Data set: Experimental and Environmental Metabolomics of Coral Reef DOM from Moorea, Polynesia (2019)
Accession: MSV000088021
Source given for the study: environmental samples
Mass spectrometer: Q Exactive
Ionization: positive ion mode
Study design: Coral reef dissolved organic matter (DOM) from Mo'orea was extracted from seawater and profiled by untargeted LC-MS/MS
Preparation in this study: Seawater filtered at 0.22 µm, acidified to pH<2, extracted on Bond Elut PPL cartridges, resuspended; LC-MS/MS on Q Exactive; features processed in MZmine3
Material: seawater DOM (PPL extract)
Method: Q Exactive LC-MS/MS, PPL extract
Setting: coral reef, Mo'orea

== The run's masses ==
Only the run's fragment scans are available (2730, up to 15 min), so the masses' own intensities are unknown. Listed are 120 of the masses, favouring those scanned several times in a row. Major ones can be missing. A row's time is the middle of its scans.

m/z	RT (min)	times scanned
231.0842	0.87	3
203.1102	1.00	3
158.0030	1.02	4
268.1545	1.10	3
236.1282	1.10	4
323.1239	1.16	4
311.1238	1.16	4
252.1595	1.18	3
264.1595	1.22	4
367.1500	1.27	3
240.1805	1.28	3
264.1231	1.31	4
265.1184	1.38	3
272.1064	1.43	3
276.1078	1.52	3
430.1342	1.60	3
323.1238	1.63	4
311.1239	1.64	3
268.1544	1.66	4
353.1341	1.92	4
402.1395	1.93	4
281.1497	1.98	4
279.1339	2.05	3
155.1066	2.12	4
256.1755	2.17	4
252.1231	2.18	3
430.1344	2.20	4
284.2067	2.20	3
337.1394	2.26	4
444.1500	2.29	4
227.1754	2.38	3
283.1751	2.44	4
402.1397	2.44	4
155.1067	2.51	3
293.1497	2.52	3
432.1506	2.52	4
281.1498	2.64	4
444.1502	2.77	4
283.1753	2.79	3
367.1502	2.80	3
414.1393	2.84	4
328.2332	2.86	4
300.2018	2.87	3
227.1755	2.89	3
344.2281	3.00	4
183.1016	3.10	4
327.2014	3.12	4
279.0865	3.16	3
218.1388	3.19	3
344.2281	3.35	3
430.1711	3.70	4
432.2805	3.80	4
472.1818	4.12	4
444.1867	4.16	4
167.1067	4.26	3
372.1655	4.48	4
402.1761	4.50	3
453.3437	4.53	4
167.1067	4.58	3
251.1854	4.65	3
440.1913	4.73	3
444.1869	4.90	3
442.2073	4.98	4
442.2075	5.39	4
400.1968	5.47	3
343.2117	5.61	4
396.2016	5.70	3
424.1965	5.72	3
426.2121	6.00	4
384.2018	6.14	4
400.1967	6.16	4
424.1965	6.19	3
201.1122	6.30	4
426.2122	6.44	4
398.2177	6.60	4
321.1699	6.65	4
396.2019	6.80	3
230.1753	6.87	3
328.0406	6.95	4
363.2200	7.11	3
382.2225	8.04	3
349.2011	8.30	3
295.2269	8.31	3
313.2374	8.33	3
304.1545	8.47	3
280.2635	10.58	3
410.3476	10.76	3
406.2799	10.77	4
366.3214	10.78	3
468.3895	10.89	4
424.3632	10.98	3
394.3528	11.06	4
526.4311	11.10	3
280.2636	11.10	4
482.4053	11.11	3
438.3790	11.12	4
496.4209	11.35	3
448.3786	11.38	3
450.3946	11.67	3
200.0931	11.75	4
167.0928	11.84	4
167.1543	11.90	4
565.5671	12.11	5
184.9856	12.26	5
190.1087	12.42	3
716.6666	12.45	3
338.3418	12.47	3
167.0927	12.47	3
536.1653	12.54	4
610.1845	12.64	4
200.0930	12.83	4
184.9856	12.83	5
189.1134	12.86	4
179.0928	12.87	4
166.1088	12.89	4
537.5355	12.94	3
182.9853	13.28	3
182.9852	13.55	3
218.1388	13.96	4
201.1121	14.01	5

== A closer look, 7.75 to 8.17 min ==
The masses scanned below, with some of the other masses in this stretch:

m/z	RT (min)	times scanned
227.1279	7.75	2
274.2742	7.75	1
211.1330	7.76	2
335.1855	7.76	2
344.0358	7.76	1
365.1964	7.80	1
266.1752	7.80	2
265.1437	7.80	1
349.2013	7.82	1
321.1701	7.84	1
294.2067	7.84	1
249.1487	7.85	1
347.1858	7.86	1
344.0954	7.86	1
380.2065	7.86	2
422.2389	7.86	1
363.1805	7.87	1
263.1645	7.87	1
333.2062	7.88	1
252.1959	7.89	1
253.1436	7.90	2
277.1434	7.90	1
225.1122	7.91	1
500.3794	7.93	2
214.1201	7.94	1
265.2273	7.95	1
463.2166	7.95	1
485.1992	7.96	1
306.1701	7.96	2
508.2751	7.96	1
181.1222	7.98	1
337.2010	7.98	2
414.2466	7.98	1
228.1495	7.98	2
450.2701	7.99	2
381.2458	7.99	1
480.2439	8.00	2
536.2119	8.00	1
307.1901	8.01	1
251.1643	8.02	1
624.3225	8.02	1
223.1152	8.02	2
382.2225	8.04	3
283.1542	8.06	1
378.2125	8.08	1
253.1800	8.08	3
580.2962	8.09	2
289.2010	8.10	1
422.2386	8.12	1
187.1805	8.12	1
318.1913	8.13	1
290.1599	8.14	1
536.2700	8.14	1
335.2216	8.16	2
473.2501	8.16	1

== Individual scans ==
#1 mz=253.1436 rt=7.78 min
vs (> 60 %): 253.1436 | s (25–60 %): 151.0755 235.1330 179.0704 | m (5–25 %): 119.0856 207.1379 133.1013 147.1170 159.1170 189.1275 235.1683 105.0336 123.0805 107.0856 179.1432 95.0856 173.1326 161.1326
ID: C14H21O4+; most likely C14H20O4 as [M+H]+. No structure assigned. Confidence 0.87.
Annotated peaks: 95.0856 C7H11+; 105.0336 C7H5O+; 107.0856 C8H11+; 119.0856 C9H11+; 123.0805 C8H11O+; 133.1013 C10H13+; 147.1170 C11H15+; 151.0755 C9H11O2+; 159.1170 C12H15+ (loss of C2H6O4); 161.1326 C12H17+ (loss of C2H4O4); 173.1326 C13H17+ (loss of CH4O4); 179.0704 C10H11O3+ (loss of C4H10O); 179.1432 C12H19O+ (loss of C2H2O3); 189.1275 C13H17O+ (loss of CH2O2 + H2O); 207.1379 C13H19O2+ (loss of CH2O2); 235.1330 C14H19O3+ (loss of H2O); 253.1436 C14H21O4+ (precursor)

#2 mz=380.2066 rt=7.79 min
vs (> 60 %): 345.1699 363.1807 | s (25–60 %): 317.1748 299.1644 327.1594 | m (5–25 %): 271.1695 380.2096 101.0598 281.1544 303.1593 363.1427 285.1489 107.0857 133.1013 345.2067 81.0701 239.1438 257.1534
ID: C20H30NO6+; most likely C20H26O6 as [M+NH4]+. No structure assigned. Confidence 0.96.
Annotated peaks: 81.0701 C6H9+; 101.0598 C5H9O2+; 107.0857 C8H11+; 133.1013 C10H13+; 239.1438 C17H19O+; 257.1534 C17H21O2+; 271.1695 C18H23O2+; 281.1544 C19H21O2+; 285.1489 C18H21O3+; 299.1644 C19H23O3+; 303.1593 C18H23O4+ (loss of C2H7NO2); 317.1748 C19H25O4+ (loss of CH5NO2); 327.1594 C20H23O4+ (loss of 2 H2O + NH3); 345.1699 C20H25O5+ (loss of H2O + NH3); 363.1807 C20H27O6+ (loss of NH3); 380.2096 C20H30NO6+ (precursor)

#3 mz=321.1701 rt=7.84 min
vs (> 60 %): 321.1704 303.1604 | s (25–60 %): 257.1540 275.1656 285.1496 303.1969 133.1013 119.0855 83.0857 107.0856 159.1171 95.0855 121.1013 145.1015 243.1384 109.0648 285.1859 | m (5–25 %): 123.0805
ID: C18H25O5+; most likely C18H24O5 as [M+H]+. No structure assigned. Confidence 0.90.
Annotated peaks: 83.0857 C6H11+; 95.0855 C7H11+; 107.0856 C8H11+; 109.0648 C7H9O+; 119.0855 C9H11+; 121.1013 C9H13+; 123.0805 C8H11O+; 133.1013 C10H13+; 145.1015 C11H13+; 159.1171 C12H15+; 243.1384 C16H19O2+ (loss of C2H6O3); 257.1540 C17H21O2+ (loss of CH2O2 + H2O); 285.1496 C18H21O3+ (loss of 2 H2O); 321.1704 C18H25O5+ (precursor)

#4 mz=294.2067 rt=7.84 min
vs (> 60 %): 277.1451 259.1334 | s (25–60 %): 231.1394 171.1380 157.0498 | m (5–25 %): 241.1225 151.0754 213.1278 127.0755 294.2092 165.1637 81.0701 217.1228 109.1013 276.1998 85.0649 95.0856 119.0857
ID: Ion formula probably C17H28NO3+.

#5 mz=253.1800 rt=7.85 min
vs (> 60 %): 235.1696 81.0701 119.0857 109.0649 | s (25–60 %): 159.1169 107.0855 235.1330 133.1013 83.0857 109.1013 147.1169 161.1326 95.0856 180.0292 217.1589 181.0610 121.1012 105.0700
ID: C15H25O3+; most likely C15H24O3 as [M+H]+. No structure assigned. Confidence 0.83.
Annotated peaks: 81.0701 C6H9+; 83.0857 C6H11+; 95.0856 C7H11+; 105.0700 C8H9+; 107.0855 C8H11+; 109.0649 C7H9O+; 109.1013 C8H13+; 119.0857 C9H11+; 121.1012 C9H13+; 133.1013 C10H13+; 147.1169 C11H15+; 159.1169 C12H15+; 161.1326 C12H17+ (loss of C3H8O3); 217.1589 C15H21O+ (loss of 2 H2O); 235.1696 C15H23O2+ (loss of H2O)

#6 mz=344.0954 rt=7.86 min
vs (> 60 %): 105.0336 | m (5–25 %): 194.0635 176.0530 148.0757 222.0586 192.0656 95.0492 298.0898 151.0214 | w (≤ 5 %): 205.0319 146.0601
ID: C18H18NO4S+; most likely C18H17NO4S as [M+H]+. No structure assigned. Confidence 0.94.
Ranked candidates for C18H17NO4S [M+H]+: O=C(CSCC(NC(=O)c1ccccc1)C(=O)O)c1ccccc1 (in silico): 21%; not listed: 79%
Annotated peaks: 95.0492 C6H7O+; 105.0336 C7H5O+; 146.0601 C9H8NO+; 148.0757 C9H10NO+; 151.0214 C8H7OS+; 176.0530 C10H10NS+; 192.0656 C10H10NO3+; 194.0635 C10H12NOS+; 205.0319 C11H9O2S+; 222.0586 C11H12NO2S+; 298.0898 C17H16NO2S+ (loss of CH2O2)

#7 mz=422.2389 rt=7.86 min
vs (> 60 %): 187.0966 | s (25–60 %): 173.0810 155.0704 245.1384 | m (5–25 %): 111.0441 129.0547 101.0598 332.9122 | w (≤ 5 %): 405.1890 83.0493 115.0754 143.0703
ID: C19H36NO9+; most likely C19H32O9 as [M+NH4]+. No structure assigned. Confidence 0.96.
Annotated peaks: 83.0493 C5H7O+; 101.0598 C5H9O2+; 111.0441 C6H7O2+; 115.0754 C6H11O2+; 129.0547 C6H9O3+; 143.0703 C7H11O3+; 155.0704 C8H11O3+; 173.0810 C8H13O4+; 187.0966 C9H15O4+; 245.1384 C12H21O5+

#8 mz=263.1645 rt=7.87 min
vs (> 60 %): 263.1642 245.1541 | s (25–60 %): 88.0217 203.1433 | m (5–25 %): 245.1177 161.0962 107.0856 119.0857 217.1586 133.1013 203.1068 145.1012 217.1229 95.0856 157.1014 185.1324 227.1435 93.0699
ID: Ion formula C16H23O3+; adduct and structure open. Confidence 1.00.
Annotated peaks: 93.0699 C7H9+; 95.0856 C7H11+; 107.0856 C8H11+; 119.0857 C9H11+; 133.1013 C10H13+; 145.1012 C11H13+; 157.1014 C12H13+; 161.0962 C11H13O+; 185.1324 C14H17+ (loss of C2H6O3); 203.1068 C13H15O2+ (loss of C3H8O); 203.1433 C14H19O+ (loss of C2H4O2); 217.1229 C14H17O2+ (loss of C2H6O); 217.1586 C15H21O+ (loss of CH2O2); 227.1435 C16H19O+ (loss of 2 H2O); 245.1541 C16H21O2+ (loss of H2O); 263.1642 C16H23O3+ (precursor)

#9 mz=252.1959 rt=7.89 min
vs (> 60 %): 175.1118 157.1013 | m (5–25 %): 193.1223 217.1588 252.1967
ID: Ion formula C15H26NO2+; adduct and structure open. Confidence 1.00.
Annotated peaks: 157.1013 C12H13+; 175.1118 C12H15O+; 193.1223 C12H17O2+ (loss of C3H9N); 217.1588 C15H21O+ (loss of H2O + NH3); 252.1967 C15H26NO2+ (precursor)

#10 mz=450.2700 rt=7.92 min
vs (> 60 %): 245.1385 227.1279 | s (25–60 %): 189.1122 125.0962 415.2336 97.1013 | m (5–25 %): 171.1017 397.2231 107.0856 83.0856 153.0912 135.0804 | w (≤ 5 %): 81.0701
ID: Ion formula probably C21H40NO9+.
Annotated peaks: 81.0701 C6H9+; 83.0856 C6H11+; 97.1013 C7H13+; 107.0856 C8H11+; 125.0962 C8H13O+; 135.0804 C9H11O+; 153.0912 C9H13O2+; 171.1017 C9H15O3+; 189.1122 C9H17O4+; 227.1279 C12H19O4+; 245.1385 C12H21O5+; 397.2231 C21H33O7+ (loss of 2 H2O + NH3); 415.2336 C21H35O8+ (loss of H2O + NH3)

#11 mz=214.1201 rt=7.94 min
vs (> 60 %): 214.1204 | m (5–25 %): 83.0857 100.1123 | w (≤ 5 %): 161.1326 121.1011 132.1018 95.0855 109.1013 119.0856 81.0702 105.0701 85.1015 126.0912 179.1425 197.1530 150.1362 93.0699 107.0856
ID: Ion formula probably C12H17NNaO+. A better scan would help confirm this. Confidence 0.78.
Annotated peaks: 81.0702 C6H9+; 83.0857 C6H11+; 85.1015 C6H13+; 93.0699 C7H9+; 95.0855 C7H11+; 100.1123 C6H14N+; 105.0701 C8H9+; 107.0856 C8H11+; 109.1013 C8H13+; 119.0856 C9H11+ (loss of C3H6NNaO); 121.1011 C9H13+ (loss of C3H4NNaO); 126.0912 C7H12NO+ (loss of C5H5Na); 161.1326 C12H17+ (loss of NNaO); 214.1204 C12H17NNaO+ (precursor)

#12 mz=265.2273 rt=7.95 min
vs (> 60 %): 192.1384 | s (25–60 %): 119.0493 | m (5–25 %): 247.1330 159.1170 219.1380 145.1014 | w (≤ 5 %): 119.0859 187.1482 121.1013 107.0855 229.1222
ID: Ion formula probably C16H29N2O+. This spectrum alone may not be enough to confirm it. Confidence 0.66.
Annotated peaks: 107.0855 C8H11+; 119.0493 C8H7O+; 119.0859 C9H11+; 121.1013 C9H13+; 145.1014 C11H13+; 187.1482 C14H19+; 192.1384 C12H18NO+ (loss of C4H11N)

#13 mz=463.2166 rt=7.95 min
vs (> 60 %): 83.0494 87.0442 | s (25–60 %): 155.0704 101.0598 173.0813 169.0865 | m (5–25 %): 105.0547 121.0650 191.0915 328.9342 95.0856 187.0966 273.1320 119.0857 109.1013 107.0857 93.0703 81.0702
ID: C21H35O11+; most likely C21H34O11 as [M+H]+. No structure assigned. Confidence 0.93.
Annotated peaks: 81.0702 C6H9+; 83.0494 C5H7O+; 87.0442 C4H7O2+; 93.0703 C7H9+; 95.0856 C7H11+; 101.0598 C5H9O2+; 105.0547 C4H9O3+; 107.0857 C8H11+; 109.1013 C8H13+; 119.0857 C9H11+; 121.0650 C8H9O+; 155.0704 C8H11O3+; 169.0865 C9H13O3+; 173.0813 C8H13O4+; 187.0966 C9H15O4+; 191.0915 C8H15O5+

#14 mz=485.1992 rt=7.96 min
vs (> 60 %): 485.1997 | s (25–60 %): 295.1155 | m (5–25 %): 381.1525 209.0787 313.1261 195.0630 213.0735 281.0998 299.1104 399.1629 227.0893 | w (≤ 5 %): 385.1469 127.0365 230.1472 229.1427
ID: Elutes with scan 13, and together they fit one molecule, C21H34O11, as [M+H]+ there and [M+Na]+ here. The ion is then C21H34NaO11+.
Ranked candidates for C21H34O11 [M+Na]+: COC(=O)CC(C)OC(=O)CC(C)OC(=O)CC(C)OC(=O)CC(C)OC(=O)CC(C)O (in silico): 20%; not listed: 80%
Annotated peaks: 127.0365 C4H8NaO3+; 195.0630 C8H12NaO4+; 209.0787 C9H14NaO4+; 213.0735 C8H14NaO5+; 227.0893 C9H16NaO5+; 229.1427 C12H21O4+; 281.0998 C12H18NaO6+; 295.1155 C13H20NaO6+; 299.1104 C12H20NaO7+; 313.1261 C13H22NaO7+; 381.1525 C17H26NaO8+; 385.1469 C16H26NaO9+; 399.1629 C17H28NaO9+ (loss of C4H6O2); 485.1997 C21H34NaO11+ (precursor)

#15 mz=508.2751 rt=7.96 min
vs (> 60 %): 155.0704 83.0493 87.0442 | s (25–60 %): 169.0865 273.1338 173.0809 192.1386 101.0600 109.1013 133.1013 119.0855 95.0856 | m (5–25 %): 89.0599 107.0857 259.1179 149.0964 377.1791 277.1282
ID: Ion formula C23H42NO11+; adduct and structure open. A better scan would help confirm this. Confidence 0.93.
Annotated peaks: 83.0493 C5H7O+; 87.0442 C4H7O2+; 89.0599 C4H9O2+; 95.0856 C7H11+; 101.0600 C5H9O2+; 107.0857 C8H11+; 109.1013 C8H13+; 119.0855 C9H11+; 133.1013 C10H13+; 149.0964 C10H13O+; 155.0704 C8H11O3+; 169.0865 C9H13O3+; 173.0809 C8H13O4+; 192.1386 C12H18NO+; 259.1179 C12H19O6+; 273.1338 C13H21O6+; 277.1282 C12H21O7+

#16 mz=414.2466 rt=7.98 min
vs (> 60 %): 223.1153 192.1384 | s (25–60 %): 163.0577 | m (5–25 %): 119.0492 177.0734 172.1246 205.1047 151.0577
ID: Ion formula probably C19H37NNaO7+. This ion alone may not settle the call. Some main peaks are unassigned, so the spectrum may be mixed.

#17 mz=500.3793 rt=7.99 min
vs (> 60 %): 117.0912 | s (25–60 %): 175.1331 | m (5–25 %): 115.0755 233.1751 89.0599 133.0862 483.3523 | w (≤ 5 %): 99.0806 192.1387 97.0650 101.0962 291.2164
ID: Likely PPG (8), CC(O)COC(C)COC(C)COC(C)COC(C)COC(C)COC(C)COC(C)CO (C24H50O9, [M+NH4]+). Confidence 0.75. Class: Organooxygen compounds.
Ranked candidates for C24H50O9 [M+NH4]+: PPG (8), CC(O)COC(C)COC(C)COC(C)COC(C)COC(C)COC(C)COC(C)CO: 75%; OCCCOCCCOCCCOCCCOCCCOCCCOCCCOCCCO: 5%; CC(O)COC(C)COC(C)COC(C)COCC(C)OCC(C)OCC(C)OCC(C)O: 4%; not listed: 16%
Annotated peaks: 89.0599 C4H9O2+ from *COC(C)CO; 97.0650 C6H9O+; 99.0806 C6H11O+; 101.0962 C6H13O+; 115.0755 C6H11O2+; 117.0912 C6H13O2+; 133.0862 C6H13O3+; 175.1331 C9H19O3+; 192.1387 C12H18NO+; 233.1751 C12H25O4+; 483.3523 C24H51O9+ (loss of NH3)

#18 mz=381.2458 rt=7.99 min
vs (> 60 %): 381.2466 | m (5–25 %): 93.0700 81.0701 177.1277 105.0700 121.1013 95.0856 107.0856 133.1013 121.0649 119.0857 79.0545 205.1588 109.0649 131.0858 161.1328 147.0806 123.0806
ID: Tentative formulas, best first: C22H37O3S+, score 0.56. Assuming C22H37O3S+: peaks explained: 205.1588 C14H21O+, 177.1277 C12H17O+, 161.1328 C12H17+, 147.0806 C10H11O+, 133.1013 C10H13+, 131.0858 C10H11+, 123.0806 C8H11O+, 121.1013 C9H13+, 121.0649 C8H9O+, 119.0857 C9H11+, 109.0649 C7H9O+, 107.0856 C8H11+, 105.0700 C8H9+, 95.0856 C7H11+, 93.0700 C7H9+, 81.0701 C6H9+, 79.0545 C6H7+.

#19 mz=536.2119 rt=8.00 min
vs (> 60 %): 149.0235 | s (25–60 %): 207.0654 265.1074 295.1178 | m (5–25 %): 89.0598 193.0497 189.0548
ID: C26H34NO11+; most likely C26H30O11 as [M+NH4]+. No structure assigned. Confidence 0.98.
Annotated peaks: 89.0598 C4H9O2+; 149.0235 C8H5O3+; 189.0548 C11H9O3+; 193.0497 C10H9O4+; 207.0654 C11H11O4+; 265.1074 C14H17O5+; 295.1178 C15H19O6+

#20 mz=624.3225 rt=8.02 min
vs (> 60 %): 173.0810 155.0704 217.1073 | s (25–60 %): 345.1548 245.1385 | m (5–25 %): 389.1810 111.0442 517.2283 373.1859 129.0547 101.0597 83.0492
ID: C28H50NO14+; most likely C28H46O14 as [M+NH4]+. No structure assigned. Confidence 0.91.
Annotated peaks: 83.0492 C5H7O+; 101.0597 C5H9O2+; 111.0442 C6H7O2+; 129.0547 C6H9O3+; 155.0704 C8H11O3+; 173.0810 C8H13O4+; 217.1073 C10H17O5+; 245.1385 C12H21O5+; 345.1548 C16H25O8+; 373.1859 C18H29O8+; 389.1810 C18H29O9+

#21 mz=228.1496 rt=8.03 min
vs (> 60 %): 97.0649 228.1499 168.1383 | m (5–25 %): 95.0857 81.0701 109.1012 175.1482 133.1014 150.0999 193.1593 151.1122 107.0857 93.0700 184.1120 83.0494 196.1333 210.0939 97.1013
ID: Ion formula probably C14H18N3+. A better scan would help confirm this.

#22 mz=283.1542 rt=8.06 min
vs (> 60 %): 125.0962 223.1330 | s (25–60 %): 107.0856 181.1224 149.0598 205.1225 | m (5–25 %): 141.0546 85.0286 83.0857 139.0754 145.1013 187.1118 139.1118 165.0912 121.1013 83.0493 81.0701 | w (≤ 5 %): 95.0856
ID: C15H23O5+; most likely C15H22O5 as [M+H]+. No structure assigned. Confidence 0.89.
Annotated peaks: 81.0701 C6H9+; 83.0493 C5H7O+; 83.0857 C6H11+; 85.0286 C4H5O2+; 95.0856 C7H11+; 107.0856 C8H11+; 121.1013 C9H13+; 125.0962 C8H13O+; 139.0754 C8H11O2+; 139.1118 C9H15O+; 141.0546 C7H9O3+; 145.1013 C11H13+; 149.0598 C9H9O2+; 165.0912 C10H13O2+; 181.1224 C11H17O2+; 187.1118 C13H15O+; 205.1225 C13H17O2+ (loss of C2H6O3); 223.1330 C13H19O3+ (loss of C2H4O2)

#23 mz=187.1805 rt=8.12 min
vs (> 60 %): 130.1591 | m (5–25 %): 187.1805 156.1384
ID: C10H23N2O+; most likely C10H22N2O as [M+H]+. No structure assigned. Confidence 0.99.
Ranked candidates for C10H22N2O [M+H]+: 1,1-dibutyl-3-methylurea, CCCCN(CCCC)C(=O)NC: 31%; not listed: 69%
Annotated peaks: 130.1591 C8H20N+ (loss of C2H3NO); 156.1384 C9H18NO+ (loss of CH5N); 187.1805 C10H23N2O+ (precursor)

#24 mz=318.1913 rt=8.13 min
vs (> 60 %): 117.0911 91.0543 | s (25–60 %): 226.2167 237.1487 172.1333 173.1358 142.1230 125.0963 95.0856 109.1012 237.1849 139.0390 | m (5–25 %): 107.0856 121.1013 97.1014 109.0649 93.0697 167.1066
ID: Ion formula C15H28NO6+; adduct and structure open. A better scan would help confirm this. Confidence 0.98.
Annotated peaks: 91.0543 C7H7+; 93.0697 C7H9+; 95.0856 C7H11+; 97.1014 C7H13+; 107.0856 C8H11+; 109.0649 C7H9O+; 109.1012 C8H13+; 117.0911 C6H13O2+; 121.1013 C9H13+; 125.0963 C8H13O+; 139.0390 C7H7O3+; 167.1066 C10H15O2+; 172.1333 C9H18NO2+; 237.1487 C14H21O3+

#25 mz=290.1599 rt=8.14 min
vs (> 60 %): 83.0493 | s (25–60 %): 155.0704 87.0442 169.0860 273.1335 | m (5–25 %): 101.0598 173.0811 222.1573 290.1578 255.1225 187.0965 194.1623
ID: Ion formula C13H24NO6+; adduct and structure open. Confidence 0.99.
Annotated peaks: 83.0493 C5H7O+; 87.0442 C4H7O2+; 101.0598 C5H9O2+; 155.0704 C8H11O3+; 169.0860 C9H13O3+; 173.0811 C8H13O4+; 187.0965 C9H15O4+; 255.1225 C13H19O5+ (loss of H2O + NH3); 273.1335 C13H21O6+ (loss of NH3); 290.1578 C13H24NO6+ (precursor)

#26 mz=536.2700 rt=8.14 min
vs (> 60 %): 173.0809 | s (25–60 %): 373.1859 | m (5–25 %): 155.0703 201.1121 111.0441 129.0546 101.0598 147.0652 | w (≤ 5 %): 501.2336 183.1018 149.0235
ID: C24H42NO12+; most likely C24H38O12 as [M+NH4]+. No structure assigned. Confidence 1.00.
Annotated peaks: 101.0598 C5H9O2+; 111.0441 C6H7O2+; 129.0546 C6H9O3+; 147.0652 C6H11O4+; 149.0235 C8H5O3+; 155.0703 C8H11O3+; 173.0809 C8H13O4+; 183.1018 C10H15O3+; 201.1121 C10H17O4+; 373.1859 C18H29O8+; 501.2336 C24H37O11+ (loss of H2O + NH3)

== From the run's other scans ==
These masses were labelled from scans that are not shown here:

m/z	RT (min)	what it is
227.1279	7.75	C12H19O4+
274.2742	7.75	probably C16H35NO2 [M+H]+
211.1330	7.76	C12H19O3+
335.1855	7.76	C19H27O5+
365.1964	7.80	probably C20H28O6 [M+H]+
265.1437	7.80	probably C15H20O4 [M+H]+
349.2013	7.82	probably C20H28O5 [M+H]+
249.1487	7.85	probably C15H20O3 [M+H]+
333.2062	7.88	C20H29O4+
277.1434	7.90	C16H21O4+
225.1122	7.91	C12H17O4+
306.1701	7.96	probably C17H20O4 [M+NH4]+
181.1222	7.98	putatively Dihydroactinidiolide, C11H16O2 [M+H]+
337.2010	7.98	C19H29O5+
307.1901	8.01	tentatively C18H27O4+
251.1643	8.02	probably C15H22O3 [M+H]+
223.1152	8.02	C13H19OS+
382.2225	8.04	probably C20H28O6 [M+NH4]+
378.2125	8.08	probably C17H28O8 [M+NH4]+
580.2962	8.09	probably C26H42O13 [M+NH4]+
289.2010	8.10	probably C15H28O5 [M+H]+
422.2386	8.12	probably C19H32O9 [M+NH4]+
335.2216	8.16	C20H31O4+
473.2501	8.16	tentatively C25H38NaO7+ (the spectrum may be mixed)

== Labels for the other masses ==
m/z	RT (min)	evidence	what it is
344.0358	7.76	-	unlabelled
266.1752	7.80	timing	probably [M+NH4]+ of the molecule that gives 249.1487 (C15H20O3)
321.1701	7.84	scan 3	probably C18H24O5 [M+H]+
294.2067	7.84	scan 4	tentatively C17H28NO3+
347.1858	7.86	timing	probably [M+H-H2O]+ of the molecule that gives 365.1964 (C20H28O6)
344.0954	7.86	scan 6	probably C18H17NO4S [M+H]+
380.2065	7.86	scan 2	probably C20H26O6 [M+NH4]+
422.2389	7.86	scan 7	probably C19H32O9 [M+NH4]+
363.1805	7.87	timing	probably [M+H]+ of the molecule that gives 380.2065 (C20H26O6)
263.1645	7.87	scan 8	C16H23O3+
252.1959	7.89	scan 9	C15H26NO2+
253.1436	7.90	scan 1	probably C14H20O4 [M+H]+
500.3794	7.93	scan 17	likely PPG (8), C24H50O9 [M+NH4]+, usually a lab contaminant
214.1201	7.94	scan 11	tentatively C12H17NNaO+
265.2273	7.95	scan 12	tentatively C16H29N2O+
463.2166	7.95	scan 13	probably C21H34O11 [M+H]+
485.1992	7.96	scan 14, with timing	probably [M+Na]+ of the molecule that gives 463.2166 (C21H34O11)
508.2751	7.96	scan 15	probably C23H42NO11+
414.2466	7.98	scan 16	tentatively C19H37NNaO7+ (the spectrum may be mixed)
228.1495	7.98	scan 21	tentatively C14H18N3+
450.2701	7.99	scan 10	tentatively C21H40NO9+
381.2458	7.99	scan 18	unlabelled
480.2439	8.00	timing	probably [M+NH4]+ of the molecule that gives 463.2166 (C21H34O11)
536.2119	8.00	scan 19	probably C26H30O11 [M+NH4]+
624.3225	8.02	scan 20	probably C28H46O14 [M+NH4]+
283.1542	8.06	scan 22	probably C15H22O5 [M+H]+
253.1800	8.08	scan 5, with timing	probably [M+H-2H2O]+ of the molecule that gives 289.2010 (C15H28O5)
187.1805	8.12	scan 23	probably C10H22N2O [M+H]+
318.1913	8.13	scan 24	probably C15H28NO6+
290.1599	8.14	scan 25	C13H24NO6+
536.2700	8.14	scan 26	probably C24H38O12 [M+NH4]+

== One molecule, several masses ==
- At 7.80 min, 2 masses probably come from one molecule, C20H28O6: 365.1964 [M+H]+ and 347.1858 [M+H-H2O]+.
- At 7.85 min, 2 masses probably come from one molecule, C15H20O3: 249.1487 [M+H]+ and 266.1752 [M+NH4]+.
- At 7.86 min, 2 masses probably come from one molecule, C20H26O6: 380.2065 [M+NH4]+ and 363.1805 [M+H]+.
- At 7.95 min, 3 masses probably come from one molecule, C21H34O11: 463.2166 [M+H]+, 485.1992 [M+Na]+ and 480.2439 [M+NH4]+.
- At 8.10 min, 2 masses probably come from one molecule, C15H28O5: 289.2010 [M+H]+ and 253.1800 [M+H-2H2O]+.